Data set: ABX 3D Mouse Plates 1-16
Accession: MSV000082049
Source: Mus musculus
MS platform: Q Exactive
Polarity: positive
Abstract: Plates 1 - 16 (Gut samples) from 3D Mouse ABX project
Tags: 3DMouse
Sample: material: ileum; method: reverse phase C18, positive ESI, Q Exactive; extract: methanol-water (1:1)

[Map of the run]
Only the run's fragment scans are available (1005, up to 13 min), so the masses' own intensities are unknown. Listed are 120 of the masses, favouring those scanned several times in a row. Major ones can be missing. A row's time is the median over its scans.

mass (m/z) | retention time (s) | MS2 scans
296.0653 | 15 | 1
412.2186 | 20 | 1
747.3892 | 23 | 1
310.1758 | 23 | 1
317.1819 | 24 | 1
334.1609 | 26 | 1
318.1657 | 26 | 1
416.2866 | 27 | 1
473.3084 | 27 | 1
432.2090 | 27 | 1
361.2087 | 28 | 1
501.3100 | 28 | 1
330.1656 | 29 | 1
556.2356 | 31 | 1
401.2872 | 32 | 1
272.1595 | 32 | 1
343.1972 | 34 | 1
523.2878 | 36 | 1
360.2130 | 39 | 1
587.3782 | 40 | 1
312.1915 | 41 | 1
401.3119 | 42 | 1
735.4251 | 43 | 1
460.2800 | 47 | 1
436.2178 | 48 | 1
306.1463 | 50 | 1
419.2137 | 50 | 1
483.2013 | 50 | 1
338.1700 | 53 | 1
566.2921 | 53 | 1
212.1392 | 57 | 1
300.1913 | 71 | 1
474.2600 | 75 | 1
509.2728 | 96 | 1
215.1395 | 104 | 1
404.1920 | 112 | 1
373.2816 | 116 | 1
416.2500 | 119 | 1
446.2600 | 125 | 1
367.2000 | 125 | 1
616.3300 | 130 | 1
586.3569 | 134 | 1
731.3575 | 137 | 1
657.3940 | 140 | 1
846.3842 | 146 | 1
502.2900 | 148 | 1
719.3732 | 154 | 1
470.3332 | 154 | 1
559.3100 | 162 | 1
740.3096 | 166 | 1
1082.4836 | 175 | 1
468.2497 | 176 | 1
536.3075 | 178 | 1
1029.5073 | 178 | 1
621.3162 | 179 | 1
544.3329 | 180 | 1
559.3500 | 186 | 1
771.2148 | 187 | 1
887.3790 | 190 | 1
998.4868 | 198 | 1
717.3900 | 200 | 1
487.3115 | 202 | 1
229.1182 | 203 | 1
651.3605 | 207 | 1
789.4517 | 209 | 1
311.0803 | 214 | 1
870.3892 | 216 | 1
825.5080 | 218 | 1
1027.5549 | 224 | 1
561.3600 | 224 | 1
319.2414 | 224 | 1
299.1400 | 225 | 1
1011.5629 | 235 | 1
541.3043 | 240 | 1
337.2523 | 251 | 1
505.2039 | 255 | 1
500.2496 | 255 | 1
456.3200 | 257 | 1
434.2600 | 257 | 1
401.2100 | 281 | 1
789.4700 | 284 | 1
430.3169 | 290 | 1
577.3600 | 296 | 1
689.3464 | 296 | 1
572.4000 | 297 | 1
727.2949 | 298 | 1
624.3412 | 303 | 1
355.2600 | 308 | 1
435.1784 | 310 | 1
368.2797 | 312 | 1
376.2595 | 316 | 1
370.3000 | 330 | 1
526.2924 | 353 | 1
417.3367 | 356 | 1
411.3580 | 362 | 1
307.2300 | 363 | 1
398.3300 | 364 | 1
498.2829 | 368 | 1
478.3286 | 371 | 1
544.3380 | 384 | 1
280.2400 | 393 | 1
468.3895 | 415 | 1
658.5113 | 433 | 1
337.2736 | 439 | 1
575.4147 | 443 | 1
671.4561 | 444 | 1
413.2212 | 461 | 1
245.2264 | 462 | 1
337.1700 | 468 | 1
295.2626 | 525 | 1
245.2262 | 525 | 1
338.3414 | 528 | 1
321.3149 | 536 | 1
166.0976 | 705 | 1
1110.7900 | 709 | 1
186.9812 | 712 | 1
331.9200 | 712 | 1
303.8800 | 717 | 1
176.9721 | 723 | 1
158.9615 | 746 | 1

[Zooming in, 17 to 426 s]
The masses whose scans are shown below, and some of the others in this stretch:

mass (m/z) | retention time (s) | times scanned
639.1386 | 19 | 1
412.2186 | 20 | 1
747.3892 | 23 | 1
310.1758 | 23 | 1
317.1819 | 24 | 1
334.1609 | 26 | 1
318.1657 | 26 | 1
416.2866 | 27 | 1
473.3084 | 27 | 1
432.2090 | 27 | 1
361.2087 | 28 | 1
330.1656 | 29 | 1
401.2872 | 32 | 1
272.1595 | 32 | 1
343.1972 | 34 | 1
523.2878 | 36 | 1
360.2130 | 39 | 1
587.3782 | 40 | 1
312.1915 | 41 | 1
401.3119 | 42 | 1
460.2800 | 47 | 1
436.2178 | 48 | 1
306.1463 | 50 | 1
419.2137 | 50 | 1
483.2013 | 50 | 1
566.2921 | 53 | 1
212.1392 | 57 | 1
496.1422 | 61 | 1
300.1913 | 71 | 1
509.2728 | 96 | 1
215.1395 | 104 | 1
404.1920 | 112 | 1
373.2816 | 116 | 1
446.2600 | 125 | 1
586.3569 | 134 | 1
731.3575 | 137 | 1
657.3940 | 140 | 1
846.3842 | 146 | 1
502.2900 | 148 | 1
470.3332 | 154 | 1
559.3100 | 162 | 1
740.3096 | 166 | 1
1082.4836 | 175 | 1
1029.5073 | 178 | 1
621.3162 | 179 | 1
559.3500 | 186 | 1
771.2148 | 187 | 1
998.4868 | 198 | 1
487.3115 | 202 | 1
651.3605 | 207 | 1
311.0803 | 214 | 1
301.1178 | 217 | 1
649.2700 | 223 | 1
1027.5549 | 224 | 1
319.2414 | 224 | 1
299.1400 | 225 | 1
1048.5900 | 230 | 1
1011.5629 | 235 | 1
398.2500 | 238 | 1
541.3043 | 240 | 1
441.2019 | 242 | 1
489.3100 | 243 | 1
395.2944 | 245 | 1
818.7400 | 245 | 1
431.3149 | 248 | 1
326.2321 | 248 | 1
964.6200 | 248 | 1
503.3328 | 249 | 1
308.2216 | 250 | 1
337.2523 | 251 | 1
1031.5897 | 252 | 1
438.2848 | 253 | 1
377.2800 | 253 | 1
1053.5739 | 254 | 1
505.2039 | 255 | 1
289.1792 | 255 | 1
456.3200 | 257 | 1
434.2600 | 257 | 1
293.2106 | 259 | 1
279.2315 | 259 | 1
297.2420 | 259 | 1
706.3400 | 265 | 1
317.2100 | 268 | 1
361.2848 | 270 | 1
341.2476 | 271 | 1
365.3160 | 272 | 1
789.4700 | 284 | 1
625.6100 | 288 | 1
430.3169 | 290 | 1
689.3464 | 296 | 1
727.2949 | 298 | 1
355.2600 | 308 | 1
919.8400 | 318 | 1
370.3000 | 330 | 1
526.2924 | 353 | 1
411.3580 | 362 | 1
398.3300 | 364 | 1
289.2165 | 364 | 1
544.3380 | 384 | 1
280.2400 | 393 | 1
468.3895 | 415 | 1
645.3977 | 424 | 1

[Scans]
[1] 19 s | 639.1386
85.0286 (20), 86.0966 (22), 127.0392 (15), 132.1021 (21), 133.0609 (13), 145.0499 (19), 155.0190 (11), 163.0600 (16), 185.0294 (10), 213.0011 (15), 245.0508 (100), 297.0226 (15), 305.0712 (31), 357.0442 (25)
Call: Low-mass fragments fit 145.0499 C6H9O4+, 132.1021 C6H14NO2+, 127.0392 C6H7O3+, 86.0966 C5H12N+, 85.0286 C4H5O2+. Often a marker: 86.0966 (leucine or isoleucine immonium); isomers are possible.

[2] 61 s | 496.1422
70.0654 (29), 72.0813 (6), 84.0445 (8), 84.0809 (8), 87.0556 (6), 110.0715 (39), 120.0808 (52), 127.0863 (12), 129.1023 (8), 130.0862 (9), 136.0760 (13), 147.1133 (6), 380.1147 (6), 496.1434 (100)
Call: Low-mass fragments fit 136.0760 C8H10NO+, 130.0862 C6H12NO2+, 120.0808 C8H10N+, 110.0715 C5H8N3+, 70.0654 C4H8N+. Often a marker: 136.0760 (tyrosine immonium), 120.0808 (phenylalanine immonium), 110.0715 (histidine immonium); isomers are possible.

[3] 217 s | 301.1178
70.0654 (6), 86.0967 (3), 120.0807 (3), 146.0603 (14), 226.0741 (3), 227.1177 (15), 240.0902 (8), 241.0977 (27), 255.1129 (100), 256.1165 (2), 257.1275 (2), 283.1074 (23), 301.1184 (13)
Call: Peaks explained: 283.1074 C16H15N2O3+, 255.1129 C15H15N2O2+, 241.0977 C14H13N2O2+, 227.1177 C14H15N2O+, 146.0603 C9H8NO+, 70.0654 C4H8N+. C16H17N2O4+; most likely C16H16N2O4 as [M+H]+. No structure assigned.
Ranked candidates for C16H16N2O4 [M+H]+:
C=CC1=C(C)C(=CC2=C(C)C(=CCC(=O)O)C(=O)N2)NC1=O (in silico) 0.05
C=CC1=C(C)C(=O)NC1=CC1=C(C)C(=CCC(=O)O)C(=O)N1 (in silico) 0.05
none of these 0.90

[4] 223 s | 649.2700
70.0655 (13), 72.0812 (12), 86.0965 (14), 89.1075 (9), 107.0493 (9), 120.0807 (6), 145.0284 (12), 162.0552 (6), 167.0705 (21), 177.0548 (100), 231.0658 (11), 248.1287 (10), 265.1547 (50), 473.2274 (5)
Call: Low-mass fragments fit 107.0493 C7H7O+, 89.1075 C4H13N2+, 86.0965 C5H12N+, 72.0812 C4H10N+, 70.0655 C4H8N+.

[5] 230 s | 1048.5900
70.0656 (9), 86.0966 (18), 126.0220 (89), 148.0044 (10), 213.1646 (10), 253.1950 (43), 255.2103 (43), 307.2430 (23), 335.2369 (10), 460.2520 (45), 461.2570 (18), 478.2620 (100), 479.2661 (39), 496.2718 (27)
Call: Low-mass fragments fit 86.0966 C5H12N+, 70.0656 C4H8N+. Often a marker: 86.0966 (leucine or isoleucine immonium); isomers are possible.

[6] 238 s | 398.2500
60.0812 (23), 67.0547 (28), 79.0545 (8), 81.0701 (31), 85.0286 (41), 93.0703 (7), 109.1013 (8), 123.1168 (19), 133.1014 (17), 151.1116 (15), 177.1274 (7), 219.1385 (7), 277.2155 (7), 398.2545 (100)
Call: Low-mass fragments fit 123.1168 C9H15+, 85.0286 C4H5O2+, 81.0701 C6H9+, 67.0547 C5H7+, 60.0812 C3H10N+. Often a marker: 85.0286 (the acylcarnitine marker); isomers are possible.

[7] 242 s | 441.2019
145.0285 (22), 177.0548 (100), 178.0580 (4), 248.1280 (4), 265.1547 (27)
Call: Assigned product ions: 265.1547 C14H21N2O3+, 248.1280 C14H18NO3+, 177.0548 C10H9O3+, 145.0285 C9H5O2+. [M+H]+, C24H28N2O6, c1(OC)cc(C=CC(=O)NCCCCNC(=O)C=Cc2ccc(O)c(OC)c2)ccc1O, Diferuloyl putrescine [level 2]. Belongs to Phenols.

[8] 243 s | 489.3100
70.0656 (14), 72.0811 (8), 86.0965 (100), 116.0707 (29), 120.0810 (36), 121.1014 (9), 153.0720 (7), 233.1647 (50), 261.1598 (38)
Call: Fragments: 261.1598 C15H21N2O2+, 233.1647 C14H21N2O+, 120.0810 C8H10N+, 86.0965 C5H12N+. Ion formula C26H41N4O5+; adduct and structure open. Likely class: Polypeptides.

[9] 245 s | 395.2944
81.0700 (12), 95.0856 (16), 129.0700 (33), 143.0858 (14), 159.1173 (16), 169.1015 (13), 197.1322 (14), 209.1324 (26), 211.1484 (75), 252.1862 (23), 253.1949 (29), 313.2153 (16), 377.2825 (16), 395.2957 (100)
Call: Fragments: 211.1484 C16H19+, 129.0700 C10H9+. Ion formula C27H39O2+; adduct and structure open. Likely class: Steroids and steroid derivatives.

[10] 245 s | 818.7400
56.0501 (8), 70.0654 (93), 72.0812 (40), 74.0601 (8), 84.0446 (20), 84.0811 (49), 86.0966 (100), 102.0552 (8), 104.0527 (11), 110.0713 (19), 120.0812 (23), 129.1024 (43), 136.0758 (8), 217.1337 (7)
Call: Low-mass fragments fit 120.0812 C8H10N+, 86.0966 C5H12N+, 84.0811 C5H10N+, 72.0812 C4H10N+, 70.0654 C4H8N+. Often a marker: 120.0812 (phenylalanine immonium), 86.0966 (leucine or isoleucine immonium), 84.0811 (lysine or pipecolate immonium); isomers are possible.

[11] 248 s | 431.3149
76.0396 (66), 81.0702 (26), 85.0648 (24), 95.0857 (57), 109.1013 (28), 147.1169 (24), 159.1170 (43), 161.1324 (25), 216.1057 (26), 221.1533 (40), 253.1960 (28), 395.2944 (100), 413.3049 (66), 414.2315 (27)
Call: Assigned ions: 413.3049 C27H41O3+, 395.2944 C27H39O2+, 95.0857 C7H11+. Ion formula C27H43O4+; adduct and structure open. Likely class: Steroids and steroid derivatives.

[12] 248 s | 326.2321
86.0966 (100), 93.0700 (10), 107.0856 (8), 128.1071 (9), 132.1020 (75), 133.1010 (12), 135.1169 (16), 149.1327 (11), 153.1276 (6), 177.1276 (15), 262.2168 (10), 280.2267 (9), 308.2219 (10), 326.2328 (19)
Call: Assigned ions: 135.1169 C10H15+, 132.1020 C6H14NO2+, 86.0966 C5H12N+. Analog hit: JA-L-Ile | CCC=CCC1C(=O)CCC1CC(=O)NC(C(=O)O)C(C)CC | [M+H]+ | delta +2.0157 | +H2. Ion C18H32NO4+, neutral C18H31NO4. The link is tentative.

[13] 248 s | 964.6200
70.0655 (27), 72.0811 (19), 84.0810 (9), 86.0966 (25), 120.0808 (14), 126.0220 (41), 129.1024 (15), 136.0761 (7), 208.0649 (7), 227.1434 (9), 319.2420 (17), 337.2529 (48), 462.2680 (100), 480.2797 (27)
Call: Low-mass fragments fit 120.0808 C8H10N+, 86.0966 C5H12N+, 84.0810 C5H10N+, 72.0811 C4H10N+, 70.0655 C4H8N+. Often a marker: 86.0966 (leucine or isoleucine immonium), 70.0655 (proline immonium); isomers are possible.

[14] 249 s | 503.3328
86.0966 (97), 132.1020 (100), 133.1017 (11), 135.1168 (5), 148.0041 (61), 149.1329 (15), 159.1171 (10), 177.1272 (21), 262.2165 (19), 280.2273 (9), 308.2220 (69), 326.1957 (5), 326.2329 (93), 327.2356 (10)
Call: Low-mass fragments fit 159.1171 C12H15+, 149.1329 C11H17+, 133.1017 C10H13+, 132.1020 C6H14NO2+, 86.0966 C5H12N+. Often a marker: 86.0966 (leucine or isoleucine immonium); isomers are possible. Formula candidates: C25H47N2O8+ 0.41.

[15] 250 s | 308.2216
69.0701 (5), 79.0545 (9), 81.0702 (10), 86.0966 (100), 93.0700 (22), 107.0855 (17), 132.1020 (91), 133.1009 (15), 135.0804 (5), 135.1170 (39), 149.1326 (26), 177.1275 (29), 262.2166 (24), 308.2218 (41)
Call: Elutes with scan 12, and the two masses fit one molecule, C18H31NO4, as [M+H]+ there and [M+H-H2O]+ here. So this ion is probably C18H30NO3+.

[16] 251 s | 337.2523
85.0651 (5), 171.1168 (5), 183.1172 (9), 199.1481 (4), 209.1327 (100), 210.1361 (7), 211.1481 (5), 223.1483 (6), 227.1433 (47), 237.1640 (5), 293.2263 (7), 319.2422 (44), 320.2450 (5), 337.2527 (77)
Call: Peaks explained: 319.2422 C24H31+, 227.1433 C16H19O+, 209.1327 C16H17+, 183.1172 C14H15+. Ion formula probably C24H33O+.

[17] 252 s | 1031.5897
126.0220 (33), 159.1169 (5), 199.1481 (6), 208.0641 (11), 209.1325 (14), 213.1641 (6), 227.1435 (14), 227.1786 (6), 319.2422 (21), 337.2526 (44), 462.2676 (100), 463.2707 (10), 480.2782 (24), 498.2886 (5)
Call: Assigned ions: 480.2782 C26H42NO5S+, 462.2676 C26H40NO4S+, 227.1435 C16H19O+, 126.0220 C2H8NO3S+. Ion formula C52H91N2O14S2+; adduct and structure open. Likely class: Steroids and steroid derivatives.

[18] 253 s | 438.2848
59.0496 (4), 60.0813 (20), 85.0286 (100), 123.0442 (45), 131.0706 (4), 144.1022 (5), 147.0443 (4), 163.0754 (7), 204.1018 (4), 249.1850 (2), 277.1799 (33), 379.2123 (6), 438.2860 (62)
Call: Assigned ions: 123.0442 C7H7O2+, 85.0286 C4H5O2+. CAR 17:4;O2, C24H39NO6, [M+H]+; acylcarnitine by its class-specific fragments.

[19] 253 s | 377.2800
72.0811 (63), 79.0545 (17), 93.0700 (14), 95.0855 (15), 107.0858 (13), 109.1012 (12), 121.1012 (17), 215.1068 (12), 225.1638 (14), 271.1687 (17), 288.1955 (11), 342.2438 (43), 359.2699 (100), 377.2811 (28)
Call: Assigned ions: 359.2699 C22H35N2O2+, 342.2438 C22H32NO2+, 121.1012 C9H13+, 72.0811 C4H10N+. C22H37N2O3+; most likely C22H36N2O3 as [M+H]+. No structure assigned.

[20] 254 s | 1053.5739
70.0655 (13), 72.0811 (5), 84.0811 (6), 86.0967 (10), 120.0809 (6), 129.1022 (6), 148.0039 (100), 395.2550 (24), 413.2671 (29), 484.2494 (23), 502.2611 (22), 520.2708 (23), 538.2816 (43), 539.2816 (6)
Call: Ion formula C52H90N2NaO14S2+; adduct and structure open. Likely class: Steroids and steroid derivatives.
Ranked candidates for C26H45NO7S [2M+Na]+:
taurohyocholic acid, CC(CCC(=O)NCCS(=O)(=O)O)C1CCC2C3C(O)C(O)C4CC(O)CCC4(C)C3CCC12C 0.13
Taurocholic acid, CC(CCC(=O)NCCS(=O)(=O)O)C1CCC2C3C(O)CC4CC(O)CCC4(C)C3CC(O)C12C 0.07
none of these 0.80

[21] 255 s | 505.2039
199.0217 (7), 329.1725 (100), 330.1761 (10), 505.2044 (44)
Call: C24H34NaO10+; most likely C24H34O10 as [M+Na]+. No structure assigned.

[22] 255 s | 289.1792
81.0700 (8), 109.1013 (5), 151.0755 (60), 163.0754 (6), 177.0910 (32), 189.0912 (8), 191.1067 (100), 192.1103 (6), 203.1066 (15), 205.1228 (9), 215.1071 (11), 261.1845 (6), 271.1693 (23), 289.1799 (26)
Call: Ion formula C18H25O3+; adduct and structure open.

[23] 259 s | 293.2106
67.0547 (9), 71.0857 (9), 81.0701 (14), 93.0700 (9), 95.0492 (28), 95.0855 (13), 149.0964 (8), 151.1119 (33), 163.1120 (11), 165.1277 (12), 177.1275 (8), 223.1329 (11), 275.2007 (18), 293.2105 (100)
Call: Fragment formulas: 275.2007 C18H27O2+, 151.1119 C10H15O+, 95.0492 C6H7O+. Ion formula C18H29O3+; adduct and structure open.

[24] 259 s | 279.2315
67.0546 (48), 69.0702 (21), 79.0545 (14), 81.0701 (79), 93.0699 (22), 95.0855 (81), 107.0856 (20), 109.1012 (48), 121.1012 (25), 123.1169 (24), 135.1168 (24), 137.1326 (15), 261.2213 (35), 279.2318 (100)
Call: Ion formula C18H31O2+; adduct and structure open. Likely class: Fatty Acyls.

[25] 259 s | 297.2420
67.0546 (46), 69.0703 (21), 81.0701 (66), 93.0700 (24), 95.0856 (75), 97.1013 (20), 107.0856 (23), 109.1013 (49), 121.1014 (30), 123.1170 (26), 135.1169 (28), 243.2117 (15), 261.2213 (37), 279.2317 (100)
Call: Fragments: 279.2317 C18H31O2+, 95.0856 C7H11+, 81.0701 C6H9+. Ion formula C18H33O3+; adduct and structure open.

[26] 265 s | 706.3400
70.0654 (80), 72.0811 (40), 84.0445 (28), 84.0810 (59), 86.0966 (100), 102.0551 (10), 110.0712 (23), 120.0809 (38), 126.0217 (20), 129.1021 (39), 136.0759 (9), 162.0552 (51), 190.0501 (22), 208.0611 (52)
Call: Low-mass fragments fit 120.0809 C8H10N+, 86.0966 C5H12N+, 84.0810 C5H10N+, 72.0811 C4H10N+, 70.0654 C4H8N+. Often a marker: 120.0809 (phenylalanine immonium), 86.0966 (leucine or isoleucine immonium), 84.0810 (lysine or pipecolate immonium); isomers are possible.

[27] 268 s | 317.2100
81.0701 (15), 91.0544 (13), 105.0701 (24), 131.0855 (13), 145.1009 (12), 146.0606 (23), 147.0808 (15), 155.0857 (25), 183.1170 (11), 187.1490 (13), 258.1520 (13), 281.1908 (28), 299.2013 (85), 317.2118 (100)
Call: Assigned ions: 299.2013 C20H27O2+, 281.1908 C20H25O+. Ion formula probably C20H29O3+.

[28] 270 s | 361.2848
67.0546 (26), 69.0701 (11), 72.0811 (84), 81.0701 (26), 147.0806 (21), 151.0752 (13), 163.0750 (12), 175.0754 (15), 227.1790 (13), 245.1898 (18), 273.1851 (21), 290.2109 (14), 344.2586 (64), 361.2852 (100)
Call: Assigned ions: 344.2586 C22H34NO2+, 81.0701 C6H9+, 72.0811 C4H10N+, 67.0546 C5H7+. Ion formula C22H37N2O2+; adduct and structure open.

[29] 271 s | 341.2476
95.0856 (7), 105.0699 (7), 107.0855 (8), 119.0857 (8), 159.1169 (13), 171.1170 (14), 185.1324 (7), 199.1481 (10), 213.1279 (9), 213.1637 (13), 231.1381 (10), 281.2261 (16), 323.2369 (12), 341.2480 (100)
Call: Assigned product ions: 323.2369 C23H31O+, 281.2261 C21H29+, 213.1637 C16H21+, 199.1481 C15H19+, 171.1170 C13H15+, 159.1169 C12H15+. Ion formula C23H33O2+; adduct and structure open. Likely class: Steroids and steroid derivatives.

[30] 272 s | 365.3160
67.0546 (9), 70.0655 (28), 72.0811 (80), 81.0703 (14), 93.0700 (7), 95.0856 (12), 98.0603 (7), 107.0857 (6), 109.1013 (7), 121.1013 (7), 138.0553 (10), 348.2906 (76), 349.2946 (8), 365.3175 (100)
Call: Fragments: 348.2906 C22H38NO2+, 81.0703 C6H9+, 72.0811 C4H10N+, 70.0655 C4H8N+. Ion formula C22H41N2O2+; adduct and structure open.

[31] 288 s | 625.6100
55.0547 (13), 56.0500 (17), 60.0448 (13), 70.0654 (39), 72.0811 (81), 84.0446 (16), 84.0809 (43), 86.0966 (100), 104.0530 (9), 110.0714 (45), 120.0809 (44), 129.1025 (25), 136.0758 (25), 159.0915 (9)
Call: Low-mass fragments fit 120.0809 C8H10N+, 110.0714 C5H8N3+, 86.0966 C5H12N+, 84.0809 C5H10N+, 72.0811 C4H10N+. Often a marker: 120.0809 (phenylalanine immonium), 110.0714 (histidine immonium), 86.0966 (leucine or isoleucine immonium); isomers are possible.

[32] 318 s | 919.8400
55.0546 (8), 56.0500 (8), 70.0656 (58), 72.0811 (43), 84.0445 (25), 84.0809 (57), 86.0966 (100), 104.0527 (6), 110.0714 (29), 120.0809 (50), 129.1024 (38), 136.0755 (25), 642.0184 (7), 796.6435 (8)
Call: Low-mass fragments fit 120.0809 C8H10N+, 86.0966 C5H12N+, 84.0809 C5H10N+, 72.0811 C4H10N+, 70.0656 C4H8N+. Often a marker: 120.0809 (phenylalanine immonium), 86.0966 (leucine or isoleucine immonium), 84.0809 (lysine or pipecolate immonium); isomers are possible.

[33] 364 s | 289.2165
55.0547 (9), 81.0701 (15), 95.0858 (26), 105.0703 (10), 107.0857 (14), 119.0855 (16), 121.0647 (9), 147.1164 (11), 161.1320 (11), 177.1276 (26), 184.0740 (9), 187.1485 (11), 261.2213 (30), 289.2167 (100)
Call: Fragments: 261.2213 C18H29O+, 177.1276 C12H17O+, 95.0858 C7H11+. Precursor ion composition C19H29O2+; no structure assigned.

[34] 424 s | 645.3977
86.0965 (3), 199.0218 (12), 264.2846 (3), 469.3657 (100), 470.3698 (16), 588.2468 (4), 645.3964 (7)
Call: Fragments: 469.3657 C29H50NaO3+, 199.0218 C6H8NaO6+. C35H58NaO9+; most likely C35H58O9 as [M+Na]+. No structure assigned.

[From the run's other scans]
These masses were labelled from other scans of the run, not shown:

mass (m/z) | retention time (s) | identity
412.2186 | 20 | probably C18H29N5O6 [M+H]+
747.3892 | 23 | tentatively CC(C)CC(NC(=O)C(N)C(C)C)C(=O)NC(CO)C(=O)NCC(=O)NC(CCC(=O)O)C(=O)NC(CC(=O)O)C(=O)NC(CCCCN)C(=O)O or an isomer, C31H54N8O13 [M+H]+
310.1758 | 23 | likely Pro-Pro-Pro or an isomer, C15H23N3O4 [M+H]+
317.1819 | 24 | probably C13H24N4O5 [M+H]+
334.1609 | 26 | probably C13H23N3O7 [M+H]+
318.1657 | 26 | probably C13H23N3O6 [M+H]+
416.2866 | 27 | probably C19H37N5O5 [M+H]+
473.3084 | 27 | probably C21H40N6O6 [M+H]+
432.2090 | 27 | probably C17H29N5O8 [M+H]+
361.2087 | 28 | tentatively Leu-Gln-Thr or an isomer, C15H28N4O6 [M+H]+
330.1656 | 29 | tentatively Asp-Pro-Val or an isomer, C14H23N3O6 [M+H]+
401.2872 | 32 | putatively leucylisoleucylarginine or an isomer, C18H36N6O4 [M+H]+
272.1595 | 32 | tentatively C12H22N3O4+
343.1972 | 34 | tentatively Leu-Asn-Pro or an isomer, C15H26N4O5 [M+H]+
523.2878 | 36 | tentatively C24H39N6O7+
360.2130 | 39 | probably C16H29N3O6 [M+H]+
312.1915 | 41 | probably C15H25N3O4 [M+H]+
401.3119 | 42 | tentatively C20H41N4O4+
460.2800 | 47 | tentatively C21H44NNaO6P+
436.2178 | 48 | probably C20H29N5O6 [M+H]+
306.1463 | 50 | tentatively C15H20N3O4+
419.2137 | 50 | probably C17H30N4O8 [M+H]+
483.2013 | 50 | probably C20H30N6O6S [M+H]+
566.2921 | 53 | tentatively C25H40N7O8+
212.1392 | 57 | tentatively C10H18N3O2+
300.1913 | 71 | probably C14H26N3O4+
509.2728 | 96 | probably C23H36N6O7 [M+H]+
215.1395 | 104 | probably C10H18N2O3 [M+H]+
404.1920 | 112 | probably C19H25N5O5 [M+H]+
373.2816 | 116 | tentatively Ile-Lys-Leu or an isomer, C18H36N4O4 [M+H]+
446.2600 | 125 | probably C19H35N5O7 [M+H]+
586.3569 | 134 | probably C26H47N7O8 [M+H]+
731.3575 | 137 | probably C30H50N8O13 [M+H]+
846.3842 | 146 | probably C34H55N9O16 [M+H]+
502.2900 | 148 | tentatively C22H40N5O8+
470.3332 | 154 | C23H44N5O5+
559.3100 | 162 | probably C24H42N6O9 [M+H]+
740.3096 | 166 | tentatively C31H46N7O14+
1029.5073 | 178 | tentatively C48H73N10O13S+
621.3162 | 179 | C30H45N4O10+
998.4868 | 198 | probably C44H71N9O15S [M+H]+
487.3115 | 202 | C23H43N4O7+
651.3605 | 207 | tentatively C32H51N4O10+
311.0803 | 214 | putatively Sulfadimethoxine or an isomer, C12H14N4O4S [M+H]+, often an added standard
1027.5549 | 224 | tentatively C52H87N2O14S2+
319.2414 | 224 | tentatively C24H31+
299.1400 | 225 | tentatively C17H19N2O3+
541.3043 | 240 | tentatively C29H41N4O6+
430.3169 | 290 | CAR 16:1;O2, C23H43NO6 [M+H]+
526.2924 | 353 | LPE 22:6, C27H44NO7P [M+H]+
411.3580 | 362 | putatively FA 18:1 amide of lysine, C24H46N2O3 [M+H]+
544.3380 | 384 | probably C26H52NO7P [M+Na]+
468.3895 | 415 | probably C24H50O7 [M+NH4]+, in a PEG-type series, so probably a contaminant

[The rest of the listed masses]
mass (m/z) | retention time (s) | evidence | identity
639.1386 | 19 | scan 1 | unknown
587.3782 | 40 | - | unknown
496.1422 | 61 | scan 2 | unknown
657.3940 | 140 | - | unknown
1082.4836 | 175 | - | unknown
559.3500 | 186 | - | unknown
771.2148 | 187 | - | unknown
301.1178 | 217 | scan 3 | probably C16H16N2O4 [M+H]+
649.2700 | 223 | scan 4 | unknown
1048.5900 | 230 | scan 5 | unknown
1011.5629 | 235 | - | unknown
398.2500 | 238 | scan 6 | unknown
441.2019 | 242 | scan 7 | putatively Diferuloyl putrescine, C24H28N2O6 [M+H]+
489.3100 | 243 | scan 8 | C26H41N4O5+
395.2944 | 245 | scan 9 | C27H39O2+
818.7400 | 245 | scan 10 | unknown
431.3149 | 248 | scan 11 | C27H43O4+
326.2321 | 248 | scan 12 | probably C18H31NO4 [M+H]+
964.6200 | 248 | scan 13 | unknown
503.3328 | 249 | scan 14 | unknown
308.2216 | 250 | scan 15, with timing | probably [M+H-H2O]+ of the molecule that gives 326.2321 (C18H31NO4)
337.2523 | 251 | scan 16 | tentatively C24H33O+
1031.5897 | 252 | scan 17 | C52H91N2O14S2+
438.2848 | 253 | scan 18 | CAR 17:4;O2, C24H39NO6 [M+H]+
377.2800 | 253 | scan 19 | probably C22H36N2O3 [M+H]+
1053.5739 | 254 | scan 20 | C52H90N2NaO14S2+
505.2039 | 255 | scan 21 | probably C24H34O10 [M+Na]+
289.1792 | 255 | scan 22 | C18H25O3+
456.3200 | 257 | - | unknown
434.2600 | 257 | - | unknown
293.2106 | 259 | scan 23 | C18H29O3+
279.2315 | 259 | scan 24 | C18H31O2+
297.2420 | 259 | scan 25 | C18H33O3+
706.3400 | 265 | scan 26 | unknown
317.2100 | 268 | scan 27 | tentatively C20H29O3+
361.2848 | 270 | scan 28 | C22H37N2O2+
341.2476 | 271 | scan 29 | C23H33O2+
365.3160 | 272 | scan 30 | C22H41N2O2+
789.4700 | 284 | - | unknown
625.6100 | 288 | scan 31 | unknown
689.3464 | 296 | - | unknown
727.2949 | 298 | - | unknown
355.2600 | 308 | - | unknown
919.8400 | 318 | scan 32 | unknown
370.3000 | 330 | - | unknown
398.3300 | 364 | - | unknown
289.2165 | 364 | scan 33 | C19H29O2+
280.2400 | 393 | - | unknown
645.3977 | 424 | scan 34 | probably C35H58O9 [M+Na]+

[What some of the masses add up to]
- At 248 s, 2 masses probably come from one molecule, C18H31NO4: 326.2321 [M+H]+ and 308.2216 [M+H-H2O]+.